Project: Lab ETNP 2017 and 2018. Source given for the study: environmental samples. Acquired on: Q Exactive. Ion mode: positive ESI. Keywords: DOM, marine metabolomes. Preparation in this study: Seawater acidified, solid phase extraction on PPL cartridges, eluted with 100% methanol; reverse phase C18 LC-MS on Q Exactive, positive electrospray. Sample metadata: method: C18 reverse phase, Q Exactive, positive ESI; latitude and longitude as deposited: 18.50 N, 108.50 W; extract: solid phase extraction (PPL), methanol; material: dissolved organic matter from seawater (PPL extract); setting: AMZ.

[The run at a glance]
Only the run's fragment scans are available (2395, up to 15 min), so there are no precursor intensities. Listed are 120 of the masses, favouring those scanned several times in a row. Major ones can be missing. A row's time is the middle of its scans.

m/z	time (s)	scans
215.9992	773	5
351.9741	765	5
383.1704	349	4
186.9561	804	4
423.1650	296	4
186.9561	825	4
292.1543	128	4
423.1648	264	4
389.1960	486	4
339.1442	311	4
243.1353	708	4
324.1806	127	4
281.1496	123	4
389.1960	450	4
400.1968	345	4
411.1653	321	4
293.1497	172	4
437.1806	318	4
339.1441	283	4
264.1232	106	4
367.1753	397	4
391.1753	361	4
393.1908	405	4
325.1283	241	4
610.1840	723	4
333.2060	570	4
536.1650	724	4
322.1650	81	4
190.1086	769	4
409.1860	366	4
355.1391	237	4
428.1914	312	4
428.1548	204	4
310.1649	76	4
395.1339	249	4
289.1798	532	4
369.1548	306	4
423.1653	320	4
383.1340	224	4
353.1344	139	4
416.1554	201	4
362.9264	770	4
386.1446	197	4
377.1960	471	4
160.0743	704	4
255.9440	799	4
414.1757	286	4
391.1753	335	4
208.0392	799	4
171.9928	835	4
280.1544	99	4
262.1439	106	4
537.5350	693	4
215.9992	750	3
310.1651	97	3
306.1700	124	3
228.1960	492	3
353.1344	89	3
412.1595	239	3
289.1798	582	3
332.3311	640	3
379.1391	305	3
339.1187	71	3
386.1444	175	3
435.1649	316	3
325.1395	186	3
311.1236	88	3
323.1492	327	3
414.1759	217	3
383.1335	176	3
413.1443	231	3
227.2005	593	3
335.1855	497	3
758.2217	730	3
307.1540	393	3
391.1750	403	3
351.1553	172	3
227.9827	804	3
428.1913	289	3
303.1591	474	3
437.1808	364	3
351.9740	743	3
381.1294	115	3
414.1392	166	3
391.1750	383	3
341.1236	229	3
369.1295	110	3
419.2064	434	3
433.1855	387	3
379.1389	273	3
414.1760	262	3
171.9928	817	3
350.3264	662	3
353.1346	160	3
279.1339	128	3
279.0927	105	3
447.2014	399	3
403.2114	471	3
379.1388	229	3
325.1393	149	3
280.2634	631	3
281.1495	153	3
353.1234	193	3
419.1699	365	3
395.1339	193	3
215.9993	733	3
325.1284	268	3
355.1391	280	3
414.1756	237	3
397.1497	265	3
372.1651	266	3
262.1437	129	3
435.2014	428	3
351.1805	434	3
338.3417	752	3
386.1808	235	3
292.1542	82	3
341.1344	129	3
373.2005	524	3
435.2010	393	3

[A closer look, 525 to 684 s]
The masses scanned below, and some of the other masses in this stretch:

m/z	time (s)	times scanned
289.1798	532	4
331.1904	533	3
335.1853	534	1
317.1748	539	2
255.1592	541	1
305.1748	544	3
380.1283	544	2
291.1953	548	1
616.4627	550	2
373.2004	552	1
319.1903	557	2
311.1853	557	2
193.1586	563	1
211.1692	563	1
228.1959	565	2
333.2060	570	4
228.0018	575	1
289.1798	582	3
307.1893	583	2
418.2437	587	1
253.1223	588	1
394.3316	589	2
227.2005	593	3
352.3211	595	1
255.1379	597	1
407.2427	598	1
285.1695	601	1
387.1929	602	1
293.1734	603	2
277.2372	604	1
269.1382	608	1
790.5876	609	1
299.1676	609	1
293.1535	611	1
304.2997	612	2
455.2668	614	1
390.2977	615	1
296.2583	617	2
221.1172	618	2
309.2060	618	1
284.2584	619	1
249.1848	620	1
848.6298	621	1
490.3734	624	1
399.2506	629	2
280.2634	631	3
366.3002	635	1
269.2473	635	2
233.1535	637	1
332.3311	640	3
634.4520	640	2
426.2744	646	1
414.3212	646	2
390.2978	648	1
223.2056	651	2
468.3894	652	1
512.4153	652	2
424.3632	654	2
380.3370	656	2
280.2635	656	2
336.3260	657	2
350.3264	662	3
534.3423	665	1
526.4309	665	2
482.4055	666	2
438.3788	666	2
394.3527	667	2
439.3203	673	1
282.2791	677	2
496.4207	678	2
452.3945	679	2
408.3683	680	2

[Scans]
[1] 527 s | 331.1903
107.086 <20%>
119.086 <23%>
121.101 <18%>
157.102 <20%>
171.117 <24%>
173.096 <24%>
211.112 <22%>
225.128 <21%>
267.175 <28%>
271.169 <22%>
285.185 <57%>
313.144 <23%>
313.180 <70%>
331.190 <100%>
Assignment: Composition C20H27O4+; not identified further. Estimated probability 1.00.
Assigned peaks:
- 107.086 = C8H11+
- 119.086 = C9H11+
- 121.101 = C9H13+
- 157.102 = C12H13+
- 171.117 = C13H15+
- 211.112 = C15H15O+
- 225.128 = C16H17O+
- 267.175 = C19H23O+
- 271.169 = C18H23O2+
- 285.185 = C19H25O2+
- 313.180 = C20H25O3+
- 331.190 = C20H27O4+ (precursor)

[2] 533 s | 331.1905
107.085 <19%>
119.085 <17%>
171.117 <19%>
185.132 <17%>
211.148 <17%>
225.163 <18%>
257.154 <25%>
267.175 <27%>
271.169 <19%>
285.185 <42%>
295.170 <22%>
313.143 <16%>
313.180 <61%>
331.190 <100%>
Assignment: Composition C20H27O4+; not identified further. Estimated probability 1.00.
Assigned peaks:
- 107.085 = C8H11+
- 119.085 = C9H11+
- 171.117 = C13H15+
- 185.132 = C14H17+
- 211.148 = C16H19+
- 225.163 = C17H21+
- 257.154 = C17H21O2+
- 267.175 = C19H23O+
- 271.169 = C18H23O2+
- 285.185 = C19H25O2+
- 295.170 = C20H23O2+
- 313.180 = C20H25O3+
- 331.190 = C20H27O4+ (precursor)

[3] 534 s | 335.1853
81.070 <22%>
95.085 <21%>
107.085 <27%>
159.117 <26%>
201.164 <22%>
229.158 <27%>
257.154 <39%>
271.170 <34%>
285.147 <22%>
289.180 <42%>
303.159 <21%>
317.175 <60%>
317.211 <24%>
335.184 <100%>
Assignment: Composition C19H27O5+; not identified further. Estimated probability 1.00.
Assigned peaks:
- 81.070 = C6H9+
- 95.085 = C7H11+
- 107.085 = C8H11+
- 159.117 = C12H15+
- 201.164 = C15H21+
- 229.158 = C16H21O+
- 257.154 = C17H21O2+
- 271.170 = C18H23O2+
- 289.180 = C18H25O3+
- 303.159 = C18H23O4+
- 317.175 = C19H25O4+
- 335.184 = C19H27O5+ (precursor)

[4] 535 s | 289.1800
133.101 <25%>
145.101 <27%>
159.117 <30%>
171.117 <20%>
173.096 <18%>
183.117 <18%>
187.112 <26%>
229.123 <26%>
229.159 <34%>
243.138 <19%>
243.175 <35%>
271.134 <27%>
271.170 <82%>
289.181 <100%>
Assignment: Composition C18H25O3+; not identified further. Estimated probability 0.99.
Assigned peaks:
- 133.101 = C10H13+
- 145.101 = C11H13+
- 159.117 = C12H15+
- 171.117 = C13H15+
- 183.117 = C14H15+
- 187.112 = C13H15O+
- 229.123 = C15H17O2+
- 229.159 = C16H21O+
- 243.138 = C16H19O2+
- 243.175 = C17H23O+
- 271.170 = C18H23O2+
- 289.181 = C18H25O3+ (precursor)

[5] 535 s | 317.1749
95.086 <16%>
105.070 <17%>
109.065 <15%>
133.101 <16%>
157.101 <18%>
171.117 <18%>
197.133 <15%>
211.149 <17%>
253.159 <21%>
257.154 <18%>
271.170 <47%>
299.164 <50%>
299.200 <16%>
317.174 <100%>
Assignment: Composition C19H25O4+; not identified further. Estimated probability 1.00.
Assigned peaks:
- 95.086 = C7H11+
- 105.070 = C8H9+
- 109.065 = C7H9O+
- 133.101 = C10H13+
- 157.101 = C12H13+
- 171.117 = C13H15+
- 197.133 = C15H17+
- 211.149 = C16H19+
- 253.159 = C18H21O+
- 257.154 = C17H21O2+
- 271.170 = C18H23O2+
- 299.164 = C19H23O3+
- 317.174 = C19H25O4+ (precursor)

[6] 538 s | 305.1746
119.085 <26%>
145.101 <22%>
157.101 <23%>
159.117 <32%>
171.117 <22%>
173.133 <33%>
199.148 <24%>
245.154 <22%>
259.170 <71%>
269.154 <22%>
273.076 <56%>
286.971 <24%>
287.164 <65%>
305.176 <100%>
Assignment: Composition C18H25O4+; not identified further. Estimated probability 1.00.
Assigned peaks:
- 119.085 = C9H11+
- 145.101 = C11H13+
- 157.101 = C12H13+
- 159.117 = C12H15+
- 171.117 = C13H15+
- 173.133 = C13H17+
- 199.148 = C15H19+
- 245.154 = C16H21O2+
- 259.170 = C17H23O2+
- 269.154 = C18H21O2+
- 287.164 = C18H23O3+
- 305.176 = C18H25O4+ (precursor)

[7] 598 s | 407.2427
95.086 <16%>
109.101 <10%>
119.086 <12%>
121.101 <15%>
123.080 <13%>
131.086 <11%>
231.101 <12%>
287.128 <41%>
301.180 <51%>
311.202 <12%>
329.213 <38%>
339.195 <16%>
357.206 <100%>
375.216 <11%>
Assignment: Likely formula C23H34O6 ([M+H]+, ion C23H35O6+). Estimated probability 0.88.
Assigned peaks:
- 95.086 = C7H11+
- 109.101 = C8H13+
- 119.086 = C9H11+
- 121.101 = C9H13+
- 123.080 = C8H11O+
- 131.086 = C10H11+
- 231.101 = C14H15O3+
- 301.180 = C19H25O3+
- 339.195 = C22H27O3+
- 357.206 = C22H29O4+
- 375.216 = C22H31O5+

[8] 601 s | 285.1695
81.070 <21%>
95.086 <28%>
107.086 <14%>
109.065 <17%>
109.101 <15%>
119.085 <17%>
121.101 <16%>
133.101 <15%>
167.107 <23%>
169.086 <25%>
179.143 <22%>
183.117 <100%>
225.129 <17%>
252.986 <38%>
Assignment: Likely formula C15H24O5 ([M+H]+, ion C15H25O5+). Estimated probability 0.74.
Assigned peaks:
- 81.070 = C6H9+
- 95.086 = C7H11+
- 107.086 = C8H11+
- 109.065 = C7H9O+
- 109.101 = C8H13+
- 119.085 = C9H11+
- 121.101 = C9H13+
- 133.101 = C10H13+
- 167.107 = C10H15O2+
- 169.086 = C9H13O3+
- 179.143 = C12H19O+
- 183.117 = C14H15+

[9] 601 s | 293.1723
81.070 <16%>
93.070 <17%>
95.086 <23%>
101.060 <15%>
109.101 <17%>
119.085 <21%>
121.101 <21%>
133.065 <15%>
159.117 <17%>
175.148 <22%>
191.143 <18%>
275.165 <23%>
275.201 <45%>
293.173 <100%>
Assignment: Likely formula C15H26O4 ([M+Na]+, ion C15H26NaO4+). This scan alone may not settle the call. Estimated probability 0.77.
Assigned peaks:
- 81.070 = C6H9+
- 93.070 = C7H9+
- 95.086 = C7H11+
- 101.060 = C5H9O2+
- 109.101 = C8H13+
- 119.085 = C9H11+
- 121.101 = C9H13+
- 133.065 = C9H9O+
- 159.117 = C12H15+
- 175.148 = C13H19+
- 191.143 = C13H19O+
- 293.173 = C15H26NaO4+ (precursor)

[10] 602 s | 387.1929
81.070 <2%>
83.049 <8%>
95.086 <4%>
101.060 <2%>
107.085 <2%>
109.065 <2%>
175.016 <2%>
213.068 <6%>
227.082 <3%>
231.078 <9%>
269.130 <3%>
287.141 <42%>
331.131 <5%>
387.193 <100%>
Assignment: Best ion formula, uncertain: C21H27N2O5+. This scan alone may not settle the call.

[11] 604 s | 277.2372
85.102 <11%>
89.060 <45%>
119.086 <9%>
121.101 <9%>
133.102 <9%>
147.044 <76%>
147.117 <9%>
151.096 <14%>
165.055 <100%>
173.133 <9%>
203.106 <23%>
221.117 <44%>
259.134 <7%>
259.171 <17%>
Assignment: Composition C15H33O4+; not identified further. Much of the strong signal is not assigned to this ion.

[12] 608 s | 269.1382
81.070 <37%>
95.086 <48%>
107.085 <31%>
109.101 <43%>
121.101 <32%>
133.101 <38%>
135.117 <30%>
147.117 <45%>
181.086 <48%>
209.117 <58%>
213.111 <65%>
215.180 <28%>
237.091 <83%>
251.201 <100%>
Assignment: Likely formula C14H20O5 ([M+H]+, ion C14H21O5+). Estimated probability 0.91.
Assigned peaks:
- 81.070 = C6H9+
- 95.086 = C7H11+
- 107.085 = C8H11+
- 109.101 = C8H13+
- 121.101 = C9H13+
- 133.101 = C10H13+
- 135.117 = C10H15+
- 147.117 = C11H15+
- 181.086 = C10H13O3+
- 209.117 = C12H17O3+
- 213.111 = C11H17O4+

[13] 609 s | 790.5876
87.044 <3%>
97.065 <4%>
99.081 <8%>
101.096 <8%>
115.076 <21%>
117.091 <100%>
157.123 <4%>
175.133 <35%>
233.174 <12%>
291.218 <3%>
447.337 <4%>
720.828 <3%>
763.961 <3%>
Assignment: Likely CC(O)COC(C)COC(C)COC(C)COC(C)COC(C)COC(C)COC(C)COC(C)COC(C)COC(C)COC(C)COC(C)CO (C39H80O14, [M+NH4]+). Estimated probability 0.76. Likely class: Organooxygen compounds.
Assigned peaks:
- 99.081 = C6H11O+
- 101.096 = C6H13O+
- 115.076 = C6H11O2+
- 117.091 = C6H13O2+
- 157.123 = C9H17O2+
- 175.133 = C9H19O3+
- 233.174 = C12H25O4+
Ranked candidates for C39H80O14 [M+NH4]+:
- CC(O)COC(C)COC(C)COC(C)COC(C)COC(C)COC(C)COC(C)COC(C)COC(C)COC(C)COC(C)COC(C)CO: 0.76
- none of these: 0.24

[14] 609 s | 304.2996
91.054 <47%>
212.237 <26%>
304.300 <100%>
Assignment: Benzododecinium, CCCCCCCCCCCC[N+](C)(C)Cc1ccccc1 or a close isomer (C21H38N, [M]+). Estimated probability 0.97. Likely class: Benzene and substituted derivatives.
Assigned peaks:
- 91.054 = C7H7+
- 212.237 = C14H30N+
- 304.300 = C21H38N+ (precursor)

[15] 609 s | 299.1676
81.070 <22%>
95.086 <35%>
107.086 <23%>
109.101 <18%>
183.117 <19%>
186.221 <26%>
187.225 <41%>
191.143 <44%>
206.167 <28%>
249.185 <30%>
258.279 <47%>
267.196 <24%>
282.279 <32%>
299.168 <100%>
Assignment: By mass alone: 109.101 C8H13+, 107.086 C8H11+, 95.086 C7H11+, 81.070 C6H9+. No formula scored well. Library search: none.

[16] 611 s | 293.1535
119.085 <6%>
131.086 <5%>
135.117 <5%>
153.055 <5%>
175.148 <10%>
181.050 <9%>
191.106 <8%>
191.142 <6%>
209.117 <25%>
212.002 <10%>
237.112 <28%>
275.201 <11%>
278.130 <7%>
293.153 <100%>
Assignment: Composition C20H21O2+; not identified further. Another ion of the same compound would help confirm this.

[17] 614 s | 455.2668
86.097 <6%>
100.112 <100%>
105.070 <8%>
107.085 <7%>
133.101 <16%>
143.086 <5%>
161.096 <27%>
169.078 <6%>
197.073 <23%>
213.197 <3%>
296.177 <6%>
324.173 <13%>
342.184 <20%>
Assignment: By mass alone: 133.101 C10H13+, 107.085 C8H11+, 105.070 C8H9+, 100.112 C6H14N+, 86.097 C5H12N+. No formula scored well. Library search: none.

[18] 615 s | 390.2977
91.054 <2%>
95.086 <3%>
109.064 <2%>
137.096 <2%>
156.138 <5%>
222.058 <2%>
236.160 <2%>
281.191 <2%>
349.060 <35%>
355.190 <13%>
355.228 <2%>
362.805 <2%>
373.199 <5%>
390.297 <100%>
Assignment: Composition C22H41NNaO3+; not identified further. Another ion of the same compound would help confirm this.

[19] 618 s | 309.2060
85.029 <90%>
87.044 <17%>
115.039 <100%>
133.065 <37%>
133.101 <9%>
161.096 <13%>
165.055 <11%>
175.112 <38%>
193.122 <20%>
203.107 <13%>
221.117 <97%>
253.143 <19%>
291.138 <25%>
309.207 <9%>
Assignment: Likely formula C18H28O4 ([M+H]+, ion C18H29O4+). Estimated probability 0.83.
Assigned peaks:
- 85.029 = C4H5O2+
- 87.044 = C4H7O2+
- 115.039 = C5H7O3+
- 133.065 = C9H9O+
- 133.101 = C10H13+
- 161.096 = C11H13O+
- 165.055 = C9H9O3+
- 175.112 = C12H15O+
- 193.122 = C12H17O2+
- 221.117 = C13H17O3+
- 253.143 = C14H21O4+
- 309.207 = C18H29O4+ (precursor)

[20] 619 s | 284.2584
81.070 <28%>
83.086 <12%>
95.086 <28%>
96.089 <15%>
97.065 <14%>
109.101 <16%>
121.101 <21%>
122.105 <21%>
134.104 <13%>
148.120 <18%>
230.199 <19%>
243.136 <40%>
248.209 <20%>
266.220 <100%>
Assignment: Best ion formula, uncertain: C17H34NO2+.

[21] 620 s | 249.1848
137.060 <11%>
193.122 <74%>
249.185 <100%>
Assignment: Likely 3',5'-Bis(tert-butyl)-4'-hydroxyacetophenone, CC(=O)c1cc(C(C)(C)C)c(O)c(C(C)(C)C)c1 (C16H24O2, [M+H]+). Estimated probability 0.86.
Assigned peaks:
- 137.060 = C8H9O2+
- 193.122 = C12H17O2+ (*c1cc(C(C)=O)cc(C(C)(C)C)c1O)
- 249.185 = C16H25O2+ (precursor)
Ranked candidates for C16H24O2 [M+H]+:
- 3',5'-Bis(tert-butyl)-4'-hydroxyacetophenone, CC(=O)c1cc(C(C)(C)C)c(O)c(C(C)(C)C)c1: 0.86
- 1-(3,5-dibutyl-4-hydroxyphenyl)ethanone, CCCCc1cc(C(C)=O)cc(CCCC)c1O: 0.04
- none of these: 0.10

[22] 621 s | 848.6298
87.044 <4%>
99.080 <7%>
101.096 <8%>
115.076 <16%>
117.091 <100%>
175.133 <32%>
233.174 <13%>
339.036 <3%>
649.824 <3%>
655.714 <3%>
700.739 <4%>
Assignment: Likely CC(O)COC(C)COC(C)COC(C)COC(C)COC(C)COC(C)COC(C)COC(C)COC(C)COC(C)COC(C)COC(C)COC(C)CO (C42H86O15, [M+NH4]+). Estimated probability 0.78. Likely class: Organooxygen compounds.
Assigned peaks:
- 87.044 = C4H7O2+
- 99.080 = C6H11O+
- 101.096 = C6H13O+
- 115.076 = C6H11O2+
- 117.091 = C6H13O2+
- 175.133 = C9H19O3+
- 233.174 = C12H25O4+
Ranked candidates for C42H86O15 [M+NH4]+:
- CC(O)COC(C)COC(C)COC(C)COC(C)COC(C)COC(C)COC(C)COC(C)COC(C)COC(C)COC(C)COC(C)COC(C)CO: 0.78
- none of these: 0.22

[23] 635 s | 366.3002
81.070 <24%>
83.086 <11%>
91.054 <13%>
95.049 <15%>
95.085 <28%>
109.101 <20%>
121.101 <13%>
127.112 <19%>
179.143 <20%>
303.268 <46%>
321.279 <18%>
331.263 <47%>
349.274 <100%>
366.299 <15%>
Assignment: Composition C22H40NO3+; not identified further. Estimated probability 1.00.
Assigned peaks:
- 81.070 = C6H9+
- 83.086 = C6H11+
- 91.054 = C7H7+
- 95.049 = C6H7O+
- 95.085 = C7H11+
- 109.101 = C8H13+
- 121.101 = C9H13+
- 127.112 = C8H15O+
- 179.143 = C12H19O+
- 303.268 = C21H35O+
- 321.279 = C21H37O2+
- 331.263 = C22H35O2+
- 349.274 = C22H37O3+
- 366.299 = C22H40NO3+ (precursor)

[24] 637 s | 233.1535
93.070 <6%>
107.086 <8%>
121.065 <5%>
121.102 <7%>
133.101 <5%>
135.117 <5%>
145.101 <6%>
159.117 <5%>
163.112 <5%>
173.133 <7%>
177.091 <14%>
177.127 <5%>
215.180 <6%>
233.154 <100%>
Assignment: Composition C15H21O2+; not identified further. Estimated probability 1.00.
Assigned peaks:
- 93.070 = C7H9+
- 107.086 = C8H11+
- 121.065 = C8H9O+
- 121.102 = C9H13+
- 133.101 = C10H13+
- 135.117 = C10H15+
- 145.101 = C11H13+
- 159.117 = C12H15+
- 163.112 = C11H15O+
- 173.133 = C13H17+
- 177.091 = C11H13O2+
- 177.127 = C12H17O+
- 233.154 = C15H21O2+ (precursor)

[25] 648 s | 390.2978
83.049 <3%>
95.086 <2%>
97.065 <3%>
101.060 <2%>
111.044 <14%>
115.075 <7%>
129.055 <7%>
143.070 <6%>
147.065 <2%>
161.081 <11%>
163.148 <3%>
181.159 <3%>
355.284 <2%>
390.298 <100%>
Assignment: Composition C22H41NNaO3+; not identified further. Another ion of the same compound would help confirm this. Estimated probability 0.96.
Assigned peaks:
- 83.049 = C5H7O+
- 95.086 = C7H11+
- 97.065 = C6H9O+
- 101.060 = C5H9O2+
- 111.044 = C6H7O2+
- 115.075 = C6H11O2+
- 129.055 = C6H9O3+
- 143.070 = C7H11O3+
- 163.148 = C12H19+
- 181.159 = C12H21O+
- 390.298 = C22H41NNaO3+ (precursor)

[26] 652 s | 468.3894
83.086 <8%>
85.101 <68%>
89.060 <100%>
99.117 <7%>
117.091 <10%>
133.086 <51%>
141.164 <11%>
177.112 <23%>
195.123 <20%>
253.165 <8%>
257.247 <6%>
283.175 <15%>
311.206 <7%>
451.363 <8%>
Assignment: Likely formula C24H50O7 ([M+NH4]+, ion C24H54NO7+). Estimated probability 0.99. Likely class: Organooxygen compounds.
Assigned peaks:
- 83.086 = C6H11+
- 85.101 = C6H13+
- 99.117 = C7H15+
- 117.091 = C6H13O2+
- 141.164 = C10H21+
- 195.123 = C8H19O5+
- 253.165 = C11H25O6+
- 257.247 = C16H33O2+
- 283.175 = C12H27O7+
- 311.206 = C14H31O7+
- 451.363 = C24H51O7+
Ranked candidates for C24H50O7 [M+NH4]+:
- CCCCCCCCCCOCC(C)OCC(C)OCCOCCOCCOCCO (in silico): 0.15
- none of these: 0.85

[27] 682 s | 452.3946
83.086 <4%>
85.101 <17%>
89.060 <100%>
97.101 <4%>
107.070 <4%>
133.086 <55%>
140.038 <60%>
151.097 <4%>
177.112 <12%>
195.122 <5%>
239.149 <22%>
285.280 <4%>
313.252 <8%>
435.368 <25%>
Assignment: Likely formula C24H50O6 ([M+NH4]+, ion C24H54NO6+). Estimated probability 0.97. Likely class: Organooxygen compounds.
Assigned peaks:
- 83.086 = C6H11+
- 85.101 = C6H13+
- 97.101 = C7H13+
- 151.097 = C6H15O4+
- 195.122 = C8H19O5+
- 239.149 = C10H23O6+
- 435.368 = C24H51O6+
Ranked candidates for C24H50O6 [M+NH4]+:
- CCCCCCCCCCCCCCOCCOCCOCCOCCOCCO: 0.46
- none of these: 0.54

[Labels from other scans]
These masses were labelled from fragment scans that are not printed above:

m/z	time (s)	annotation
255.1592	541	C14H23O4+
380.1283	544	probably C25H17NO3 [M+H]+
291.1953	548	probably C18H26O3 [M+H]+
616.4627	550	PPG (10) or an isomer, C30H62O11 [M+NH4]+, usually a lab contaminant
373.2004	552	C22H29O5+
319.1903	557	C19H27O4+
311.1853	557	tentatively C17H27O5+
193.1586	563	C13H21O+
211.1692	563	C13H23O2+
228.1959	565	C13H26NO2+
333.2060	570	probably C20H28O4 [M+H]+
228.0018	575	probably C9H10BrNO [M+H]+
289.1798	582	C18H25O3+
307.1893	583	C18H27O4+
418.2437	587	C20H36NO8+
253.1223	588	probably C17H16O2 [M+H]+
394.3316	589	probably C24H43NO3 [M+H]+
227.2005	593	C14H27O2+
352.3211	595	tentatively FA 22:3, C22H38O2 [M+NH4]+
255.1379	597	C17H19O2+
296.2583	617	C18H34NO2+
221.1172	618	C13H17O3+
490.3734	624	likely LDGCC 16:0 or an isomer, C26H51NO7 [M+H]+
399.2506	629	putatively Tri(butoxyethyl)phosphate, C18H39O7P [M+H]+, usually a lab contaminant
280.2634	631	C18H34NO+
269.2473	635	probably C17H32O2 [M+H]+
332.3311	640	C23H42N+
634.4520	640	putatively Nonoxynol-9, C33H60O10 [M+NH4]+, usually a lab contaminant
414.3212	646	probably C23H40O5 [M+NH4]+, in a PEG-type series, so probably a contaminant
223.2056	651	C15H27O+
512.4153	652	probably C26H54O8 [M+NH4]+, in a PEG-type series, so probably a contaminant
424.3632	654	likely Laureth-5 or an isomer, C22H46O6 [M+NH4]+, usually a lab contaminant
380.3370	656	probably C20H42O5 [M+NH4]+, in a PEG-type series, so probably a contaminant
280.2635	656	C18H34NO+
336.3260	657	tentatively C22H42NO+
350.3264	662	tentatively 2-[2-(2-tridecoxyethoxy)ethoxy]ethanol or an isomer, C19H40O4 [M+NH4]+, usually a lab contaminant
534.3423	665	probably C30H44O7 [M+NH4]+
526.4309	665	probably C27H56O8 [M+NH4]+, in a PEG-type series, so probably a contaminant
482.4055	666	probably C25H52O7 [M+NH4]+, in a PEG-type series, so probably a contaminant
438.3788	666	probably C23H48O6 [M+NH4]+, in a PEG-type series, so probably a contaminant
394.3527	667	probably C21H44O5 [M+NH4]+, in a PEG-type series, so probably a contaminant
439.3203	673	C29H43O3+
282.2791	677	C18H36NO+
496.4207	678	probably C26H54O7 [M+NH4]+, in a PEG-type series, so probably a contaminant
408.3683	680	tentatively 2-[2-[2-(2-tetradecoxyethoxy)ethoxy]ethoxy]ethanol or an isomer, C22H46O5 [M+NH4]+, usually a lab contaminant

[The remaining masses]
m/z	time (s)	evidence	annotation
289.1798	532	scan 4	C18H25O3+
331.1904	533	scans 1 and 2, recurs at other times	C20H27O4+ (perhaps background, or a peak's tail)
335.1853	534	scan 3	C19H27O5+
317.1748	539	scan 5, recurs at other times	C19H25O4+ (perhaps background, or a peak's tail)
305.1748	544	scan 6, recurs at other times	C18H25O4+ (perhaps background, or a peak's tail)
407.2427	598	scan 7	probably C23H34O6 [M+H]+
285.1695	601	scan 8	probably C15H24O5 [M+H]+
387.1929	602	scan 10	tentatively C21H27N2O5+
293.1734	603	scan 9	probably C15H26O4 [M+Na]+
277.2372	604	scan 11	probably C15H33O4+ (the spectrum may be mixed)
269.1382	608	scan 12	probably C14H20O5 [M+H]+
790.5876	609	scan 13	likely CC(O)COC(C)COC(C)COC(C)COC(C)COC(C)COC(C)COC(C)COC(C)COC(C)COC(C)COC(C)COC(C)CO, C39H80O14 [M+NH4]+, usually a lab contaminant
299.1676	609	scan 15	not assigned
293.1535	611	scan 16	probably C20H21O2+
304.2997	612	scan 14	Benzododecinium or an isomer, C21H38N [M]+, usually a lab contaminant
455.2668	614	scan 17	not assigned
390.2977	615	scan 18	probably C22H41NNaO3+
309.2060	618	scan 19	probably C18H28O4 [M+H]+
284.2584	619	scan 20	tentatively C17H34NO2+
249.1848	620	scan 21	likely 3',5'-Bis(tert-butyl)-4'-hydroxyacetophenone, C16H24O2 [M+H]+, usually a lab contaminant
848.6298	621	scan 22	likely CC(O)COC(C)COC(C)COC(C)COC(C)COC(C)COC(C)COC(C)COC(C)COC(C)COC(C)COC(C)COC(C)COC(C)CO, C42H86O15 [M+NH4]+, usually a lab contaminant
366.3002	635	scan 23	C22H40NO3+
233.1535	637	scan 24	C15H21O2+
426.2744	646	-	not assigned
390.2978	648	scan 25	probably C22H41NNaO3+
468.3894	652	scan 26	probably C24H50O7 [M+NH4]+, in a PEG-type series, so probably a contaminant
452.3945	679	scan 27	probably C24H50O6 [M+NH4]+, in a PEG-type series, so probably a contaminant